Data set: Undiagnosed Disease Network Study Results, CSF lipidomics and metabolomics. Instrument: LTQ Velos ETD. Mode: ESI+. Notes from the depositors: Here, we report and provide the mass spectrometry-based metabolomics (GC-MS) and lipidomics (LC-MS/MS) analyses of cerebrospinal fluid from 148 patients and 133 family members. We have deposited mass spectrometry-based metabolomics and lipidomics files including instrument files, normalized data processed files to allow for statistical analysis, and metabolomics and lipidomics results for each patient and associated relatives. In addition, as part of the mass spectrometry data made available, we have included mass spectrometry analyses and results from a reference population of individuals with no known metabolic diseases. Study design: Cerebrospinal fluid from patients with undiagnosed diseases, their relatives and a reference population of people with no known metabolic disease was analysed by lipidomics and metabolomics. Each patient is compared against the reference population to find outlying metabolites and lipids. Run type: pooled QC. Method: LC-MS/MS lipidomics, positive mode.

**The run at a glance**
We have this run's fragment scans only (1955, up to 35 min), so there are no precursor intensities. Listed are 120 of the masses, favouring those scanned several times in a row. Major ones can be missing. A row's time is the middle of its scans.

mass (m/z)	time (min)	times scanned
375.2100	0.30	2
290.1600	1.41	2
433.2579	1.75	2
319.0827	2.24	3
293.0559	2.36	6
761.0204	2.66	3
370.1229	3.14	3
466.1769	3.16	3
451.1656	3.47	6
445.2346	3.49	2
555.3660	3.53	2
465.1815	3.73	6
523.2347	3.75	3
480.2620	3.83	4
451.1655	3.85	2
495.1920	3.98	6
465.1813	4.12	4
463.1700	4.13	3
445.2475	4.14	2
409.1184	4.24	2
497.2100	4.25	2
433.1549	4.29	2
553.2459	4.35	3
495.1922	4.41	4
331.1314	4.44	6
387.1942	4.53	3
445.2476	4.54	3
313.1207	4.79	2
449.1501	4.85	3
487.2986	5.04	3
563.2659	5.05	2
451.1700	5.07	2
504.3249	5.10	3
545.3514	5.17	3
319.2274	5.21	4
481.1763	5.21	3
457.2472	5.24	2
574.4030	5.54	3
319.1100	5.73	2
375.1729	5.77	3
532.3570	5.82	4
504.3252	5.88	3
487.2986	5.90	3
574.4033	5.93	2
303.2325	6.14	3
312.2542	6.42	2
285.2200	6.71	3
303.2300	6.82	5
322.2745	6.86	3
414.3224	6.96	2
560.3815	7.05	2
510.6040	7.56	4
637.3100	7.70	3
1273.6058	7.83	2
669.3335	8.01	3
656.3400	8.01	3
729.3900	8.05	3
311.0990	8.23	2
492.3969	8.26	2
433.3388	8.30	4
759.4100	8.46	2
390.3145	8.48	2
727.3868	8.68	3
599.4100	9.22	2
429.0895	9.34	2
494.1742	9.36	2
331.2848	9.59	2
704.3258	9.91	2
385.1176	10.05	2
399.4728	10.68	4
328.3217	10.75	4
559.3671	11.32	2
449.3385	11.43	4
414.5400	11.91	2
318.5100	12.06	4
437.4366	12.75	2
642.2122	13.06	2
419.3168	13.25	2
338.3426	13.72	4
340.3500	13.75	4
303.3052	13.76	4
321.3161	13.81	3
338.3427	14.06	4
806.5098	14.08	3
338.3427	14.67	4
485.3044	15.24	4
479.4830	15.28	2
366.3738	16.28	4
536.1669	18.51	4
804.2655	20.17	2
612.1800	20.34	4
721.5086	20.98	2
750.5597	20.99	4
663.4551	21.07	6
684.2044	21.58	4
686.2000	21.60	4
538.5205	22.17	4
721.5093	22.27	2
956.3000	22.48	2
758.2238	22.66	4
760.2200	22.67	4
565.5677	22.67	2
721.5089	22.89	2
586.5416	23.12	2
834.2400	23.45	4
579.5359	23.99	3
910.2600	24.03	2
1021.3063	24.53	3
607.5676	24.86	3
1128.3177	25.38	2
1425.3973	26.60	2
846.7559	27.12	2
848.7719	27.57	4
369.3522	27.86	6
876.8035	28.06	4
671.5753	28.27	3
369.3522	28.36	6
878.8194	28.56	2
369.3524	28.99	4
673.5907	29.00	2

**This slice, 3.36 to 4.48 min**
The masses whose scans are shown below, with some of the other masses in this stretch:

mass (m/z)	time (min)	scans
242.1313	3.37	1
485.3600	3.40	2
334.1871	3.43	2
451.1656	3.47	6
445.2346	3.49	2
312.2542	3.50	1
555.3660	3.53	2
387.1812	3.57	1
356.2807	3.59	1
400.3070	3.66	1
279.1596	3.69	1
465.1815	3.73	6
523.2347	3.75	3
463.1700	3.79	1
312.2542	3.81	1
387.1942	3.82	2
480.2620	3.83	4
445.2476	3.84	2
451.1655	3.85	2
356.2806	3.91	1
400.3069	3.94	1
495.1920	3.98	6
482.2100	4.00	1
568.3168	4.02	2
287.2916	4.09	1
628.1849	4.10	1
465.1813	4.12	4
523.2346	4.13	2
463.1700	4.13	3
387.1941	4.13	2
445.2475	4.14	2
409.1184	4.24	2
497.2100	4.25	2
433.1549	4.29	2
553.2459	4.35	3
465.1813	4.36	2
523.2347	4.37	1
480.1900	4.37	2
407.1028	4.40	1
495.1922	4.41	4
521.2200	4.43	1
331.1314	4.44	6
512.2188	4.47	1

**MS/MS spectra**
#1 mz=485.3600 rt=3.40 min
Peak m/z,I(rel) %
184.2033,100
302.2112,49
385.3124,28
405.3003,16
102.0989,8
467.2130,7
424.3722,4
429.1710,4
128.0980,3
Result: Composition C26H49N2O6+; not identified further. A better scan would help confirm this.

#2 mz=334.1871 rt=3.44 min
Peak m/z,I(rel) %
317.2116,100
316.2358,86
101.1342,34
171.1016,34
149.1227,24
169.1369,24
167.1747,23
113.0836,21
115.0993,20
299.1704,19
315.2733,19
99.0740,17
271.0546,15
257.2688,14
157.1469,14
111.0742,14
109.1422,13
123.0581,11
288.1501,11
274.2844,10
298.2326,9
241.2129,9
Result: Composition C15H28NO7+; not identified further. A better scan would help confirm this. Much of the strong signal is not assigned to this ion.

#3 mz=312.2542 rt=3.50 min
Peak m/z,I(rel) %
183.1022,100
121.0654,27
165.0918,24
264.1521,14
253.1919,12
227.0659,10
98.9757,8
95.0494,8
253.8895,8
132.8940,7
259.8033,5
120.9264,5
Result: Ion formula probably C18H34NO3+. Another ion of the same compound would help confirm this.

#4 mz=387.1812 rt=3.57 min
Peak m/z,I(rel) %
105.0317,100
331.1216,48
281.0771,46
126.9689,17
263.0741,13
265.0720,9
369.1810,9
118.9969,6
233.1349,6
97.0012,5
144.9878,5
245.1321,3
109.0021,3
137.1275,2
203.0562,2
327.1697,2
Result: Ion formula probably C22H27O6+. A better scan would help confirm this. Much of the strong signal is not assigned to this ion.

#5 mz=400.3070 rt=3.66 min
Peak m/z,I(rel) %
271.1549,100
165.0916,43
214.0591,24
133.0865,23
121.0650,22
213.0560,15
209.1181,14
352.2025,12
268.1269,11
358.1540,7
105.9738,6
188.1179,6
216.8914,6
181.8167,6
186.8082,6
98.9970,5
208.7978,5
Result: [M+NH4]+ of C22H38O5; best candidate, uncertain: Triton X-45(n=4), CC(C)(C)CC(C)(C)c1ccc(OCCOCCOCCOCCO)cc1.
Possible structures for C22H38O5 [M+NH4]+ (probability): Triton X-45(n=4), CC(C)(C)CC(C)(C)c1ccc(OCCOCCOCCOCCO)cc1, p=56%; CCCCCC(C)(C)c1ccc(OCCOCCOCCOCCO)cc1, p=3%; other, p=41%

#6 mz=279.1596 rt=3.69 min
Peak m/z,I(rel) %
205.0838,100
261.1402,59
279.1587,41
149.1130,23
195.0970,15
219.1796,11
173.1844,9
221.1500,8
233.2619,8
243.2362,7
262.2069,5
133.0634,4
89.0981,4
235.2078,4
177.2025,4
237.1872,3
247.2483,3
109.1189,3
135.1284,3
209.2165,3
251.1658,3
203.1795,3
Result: Composition C16H23O4+; not identified further. A better scan would help confirm this. Much of the strong signal is not assigned to this ion.

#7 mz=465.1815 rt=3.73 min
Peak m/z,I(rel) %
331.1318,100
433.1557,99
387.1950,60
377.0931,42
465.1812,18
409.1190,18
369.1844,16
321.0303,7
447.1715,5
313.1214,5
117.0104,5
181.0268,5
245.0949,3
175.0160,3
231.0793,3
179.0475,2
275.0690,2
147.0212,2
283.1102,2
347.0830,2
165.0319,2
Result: Neutral losses: CH4O to 433.1557, C4H8 to 409.1190. Tentative formulas, best first: C20H35O8P2+, score 0.71. The first would be C20H34O8P2 as [M+H]+.

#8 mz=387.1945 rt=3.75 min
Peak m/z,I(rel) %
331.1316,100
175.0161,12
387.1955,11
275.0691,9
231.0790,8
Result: Neutral losses: C4H8 to 331.1316. Tentative formulas, best first: C19H32O6P+, score 0.21.

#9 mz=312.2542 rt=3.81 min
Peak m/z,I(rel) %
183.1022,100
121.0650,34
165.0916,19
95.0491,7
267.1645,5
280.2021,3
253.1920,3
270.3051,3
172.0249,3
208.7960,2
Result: Tentatively NP-40, CC(C)(C)CC(C)(C)c1ccc(OCCOCCO)cc1 or a related isomer (C18H30O3, [M+NH4]+).
Possible structures for C18H30O3 [M+NH4]+ (probability): NP-40, CC(C)(C)CC(C)(C)c1ccc(OCCOCCO)cc1, p=44%; other, p=56%

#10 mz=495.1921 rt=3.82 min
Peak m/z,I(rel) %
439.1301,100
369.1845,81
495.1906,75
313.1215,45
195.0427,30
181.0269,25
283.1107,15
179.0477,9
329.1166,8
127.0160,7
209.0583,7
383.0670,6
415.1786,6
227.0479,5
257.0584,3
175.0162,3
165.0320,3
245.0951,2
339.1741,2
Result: Neutral losses: C4H8 to 439.1301. Tentative formulas, best first: C21H37O9P2+, score 0.84. The first would be C21H36O9P2 as [M+H]+.

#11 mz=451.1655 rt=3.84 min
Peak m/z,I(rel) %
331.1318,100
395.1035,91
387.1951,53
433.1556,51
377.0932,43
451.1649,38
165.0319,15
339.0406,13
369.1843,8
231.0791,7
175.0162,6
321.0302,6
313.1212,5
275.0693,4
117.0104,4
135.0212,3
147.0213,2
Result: Neutral losses: H2O to 433.1556, C4H8 to 395.1035. Tentative formulas, best first: C19H33O8P2+, score 0.77; C24H29NaO5P+, score 0.11. The first would be C19H32O8P2 as [M+H]+.

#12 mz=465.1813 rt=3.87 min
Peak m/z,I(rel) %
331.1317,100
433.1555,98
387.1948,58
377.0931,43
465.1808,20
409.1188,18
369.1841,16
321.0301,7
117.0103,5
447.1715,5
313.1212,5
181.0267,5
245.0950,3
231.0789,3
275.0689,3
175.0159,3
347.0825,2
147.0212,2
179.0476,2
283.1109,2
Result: Neutral losses: CH4O to 433.1555, C4H8 to 409.1188. Tentative formulas, best first: C20H35O8P2+, score 0.79. The first would be C20H34O8P2 as [M+H]+.

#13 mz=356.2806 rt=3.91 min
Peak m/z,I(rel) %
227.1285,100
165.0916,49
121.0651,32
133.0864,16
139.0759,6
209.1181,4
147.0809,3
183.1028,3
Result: Tentatively CC(C)(C)CC(C)(C)c1ccc(OCCOCCOCCO)cc1 or a related isomer (C20H34O4, [M+NH4]+). Likely class: Benzene and substituted derivatives.
Possible structures for C20H34O4 [M+NH4]+ (probability): CC(C)(C)CC(C)(C)c1ccc(OCCOCCOCCO)cc1, p=38%; CCCCCC(C)(C)c1ccc(OCCOCCOCCO)cc1, p=6%; other, p=56%

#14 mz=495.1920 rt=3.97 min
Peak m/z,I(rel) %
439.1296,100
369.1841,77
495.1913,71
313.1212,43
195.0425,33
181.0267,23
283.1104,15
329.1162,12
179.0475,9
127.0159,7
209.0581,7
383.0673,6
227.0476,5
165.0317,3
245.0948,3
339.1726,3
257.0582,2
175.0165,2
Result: Neutral losses: C4H8 to 439.1296. Tentative formulas, best first: C21H37O9P2+, score 0.85. The first would be C21H36O9P2 as [M+H]+.

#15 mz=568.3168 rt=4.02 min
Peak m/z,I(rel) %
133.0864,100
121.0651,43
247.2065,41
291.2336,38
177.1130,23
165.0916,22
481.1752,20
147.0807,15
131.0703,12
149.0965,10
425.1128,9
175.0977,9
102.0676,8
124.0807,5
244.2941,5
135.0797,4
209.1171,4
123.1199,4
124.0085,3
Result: Low-mass fragments fit 165.0916 C10H13O2+, 149.0965 C10H13O+, 133.0864 C6H13O3+, 131.0703 C6H11O3+, 121.0651 C8H9O+. Often a marker: 133.0864 (polyethylene glycol unit); isomers are possible.

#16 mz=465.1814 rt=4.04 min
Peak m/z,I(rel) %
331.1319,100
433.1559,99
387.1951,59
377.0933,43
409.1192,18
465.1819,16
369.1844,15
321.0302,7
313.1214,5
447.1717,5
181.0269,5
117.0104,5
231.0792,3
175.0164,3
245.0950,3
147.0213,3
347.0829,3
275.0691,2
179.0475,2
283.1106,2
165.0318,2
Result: Neutral losses: CH4O to 433.1559, C4H8 to 409.1192. Tentative formulas, best first: C20H35O8P2+, score 0.76. The first would be C20H34O8P2 as [M+H]+.

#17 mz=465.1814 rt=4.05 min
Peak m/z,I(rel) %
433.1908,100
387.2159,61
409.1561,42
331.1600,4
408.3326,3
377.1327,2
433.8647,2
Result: Tentative formulas, best first: C21H29N4O6S+, score 0.42.

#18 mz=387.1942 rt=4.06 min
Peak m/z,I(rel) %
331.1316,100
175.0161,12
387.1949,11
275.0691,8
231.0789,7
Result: Neutral losses: C4H8 to 331.1316. Tentative formulas, best first: C19H32O6P+, score 0.52. The first would be C19H31O6P as [M+H]+.

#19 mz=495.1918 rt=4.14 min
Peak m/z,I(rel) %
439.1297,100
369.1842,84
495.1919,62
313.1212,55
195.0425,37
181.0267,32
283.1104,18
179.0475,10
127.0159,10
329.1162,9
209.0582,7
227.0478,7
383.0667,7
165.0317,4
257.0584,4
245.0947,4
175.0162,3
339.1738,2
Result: Neutral losses: C4H8 to 439.1297. Tentative formulas, best first: C21H37O9P2+, score 0.85. The first would be C21H36O9P2 as [M+H]+.

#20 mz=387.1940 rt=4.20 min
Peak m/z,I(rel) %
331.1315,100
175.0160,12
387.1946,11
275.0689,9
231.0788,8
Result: Neutral losses: C4H8 to 331.1315. Tentative formulas, best first: C19H32O6P+, score 0.62; C24H28NaO3+, score 0.10.

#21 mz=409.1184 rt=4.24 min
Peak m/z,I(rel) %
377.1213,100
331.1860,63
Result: Reads as metal adduct ion. A better scan would help confirm this.

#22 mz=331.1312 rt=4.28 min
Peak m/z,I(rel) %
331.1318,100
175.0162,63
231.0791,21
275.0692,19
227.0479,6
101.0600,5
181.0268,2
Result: Neutral losses: C4H8 to 275.0692. Ion formula probably C15H24O6P+.
Possible structures for C15H23O6P [M+H]+ (probability): CCCCOP(=O)(OCC1(CO)COC1)Oc1ccccc1 (in silico), p=15%; other, p=85%

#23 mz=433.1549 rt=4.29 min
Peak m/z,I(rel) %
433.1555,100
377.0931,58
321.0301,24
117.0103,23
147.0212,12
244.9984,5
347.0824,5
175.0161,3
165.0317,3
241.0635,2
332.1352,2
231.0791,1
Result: Neutral losses: C4H8 to 377.0931. Ion formula probably C19H31O7P2+.
Possible structures for C19H30O7P2 [M+H]+ (probability): CC(C)(C)c1ccc(OP2(=O)OCC3(COP(=O)(O)C3)CO2)c(C(C)(C)C)c1 (in silico), p=16%; other, p=84%

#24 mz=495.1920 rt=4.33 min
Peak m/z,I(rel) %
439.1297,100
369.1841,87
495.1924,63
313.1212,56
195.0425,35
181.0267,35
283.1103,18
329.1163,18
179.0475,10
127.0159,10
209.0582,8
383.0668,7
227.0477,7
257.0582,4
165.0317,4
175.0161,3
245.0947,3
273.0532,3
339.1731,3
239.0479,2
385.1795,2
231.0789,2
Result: Neutral losses: C4H8 to 439.1297. Tentative formulas, best first: C21H37O9P2+, score 0.85. The first would be C21H36O9P2 as [M+H]+.

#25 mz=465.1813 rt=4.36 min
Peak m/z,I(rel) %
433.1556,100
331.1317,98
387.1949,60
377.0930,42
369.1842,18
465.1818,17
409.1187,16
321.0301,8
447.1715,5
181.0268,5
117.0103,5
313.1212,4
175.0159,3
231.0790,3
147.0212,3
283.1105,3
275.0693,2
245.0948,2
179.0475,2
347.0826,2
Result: Neutral losses: CH4O to 433.1556, C4H8 to 409.1187. Tentative formulas, best first: C20H35O8P2+, score 0.79. The first would be C20H34O8P2 as [M+H]+.

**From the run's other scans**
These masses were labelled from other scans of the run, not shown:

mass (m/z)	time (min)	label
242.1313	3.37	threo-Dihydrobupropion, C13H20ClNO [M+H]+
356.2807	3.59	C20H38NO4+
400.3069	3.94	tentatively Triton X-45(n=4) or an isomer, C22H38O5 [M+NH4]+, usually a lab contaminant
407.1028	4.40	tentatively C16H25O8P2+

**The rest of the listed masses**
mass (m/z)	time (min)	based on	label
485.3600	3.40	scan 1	probably C26H49N2O6+
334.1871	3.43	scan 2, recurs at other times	probably C15H28NO7+ (the spectrum may be mixed) (perhaps background, or a peak's tail)
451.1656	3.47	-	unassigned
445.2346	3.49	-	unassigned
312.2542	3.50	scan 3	tentatively C18H34NO3+
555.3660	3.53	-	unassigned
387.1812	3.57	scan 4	tentatively C22H27O6+ (the spectrum may be mixed)
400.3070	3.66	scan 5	tentatively Triton X-45(n=4), C22H38O5 [M+NH4]+, usually a lab contaminant
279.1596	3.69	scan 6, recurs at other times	probably C16H23O4+ (the spectrum may be mixed) (perhaps background, or a peak's tail)
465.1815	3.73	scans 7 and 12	unassigned
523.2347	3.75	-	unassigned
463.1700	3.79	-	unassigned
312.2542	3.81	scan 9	tentatively NP-40 or an isomer, C18H30O3 [M+NH4]+, usually a lab contaminant
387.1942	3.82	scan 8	unassigned
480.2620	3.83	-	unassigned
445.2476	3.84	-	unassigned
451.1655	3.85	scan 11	unassigned
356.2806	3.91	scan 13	tentatively CC(C)(C)CC(C)(C)c1ccc(OCCOCCOCCO)cc1 or an isomer, C20H34O4 [M+NH4]+, usually a lab contaminant
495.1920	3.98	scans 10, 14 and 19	unassigned
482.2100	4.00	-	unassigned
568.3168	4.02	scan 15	unassigned
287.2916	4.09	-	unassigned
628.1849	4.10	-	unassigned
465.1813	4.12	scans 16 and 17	unassigned
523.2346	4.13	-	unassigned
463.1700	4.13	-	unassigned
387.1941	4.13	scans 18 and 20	unassigned
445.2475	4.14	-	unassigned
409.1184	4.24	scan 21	probably a metal adduct ion
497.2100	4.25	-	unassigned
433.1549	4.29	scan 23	tentatively C19H31O7P2+
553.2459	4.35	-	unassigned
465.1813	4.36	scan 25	unassigned
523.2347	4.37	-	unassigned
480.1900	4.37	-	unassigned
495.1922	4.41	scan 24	unassigned
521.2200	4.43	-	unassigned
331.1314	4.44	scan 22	tentatively C15H24O6P+
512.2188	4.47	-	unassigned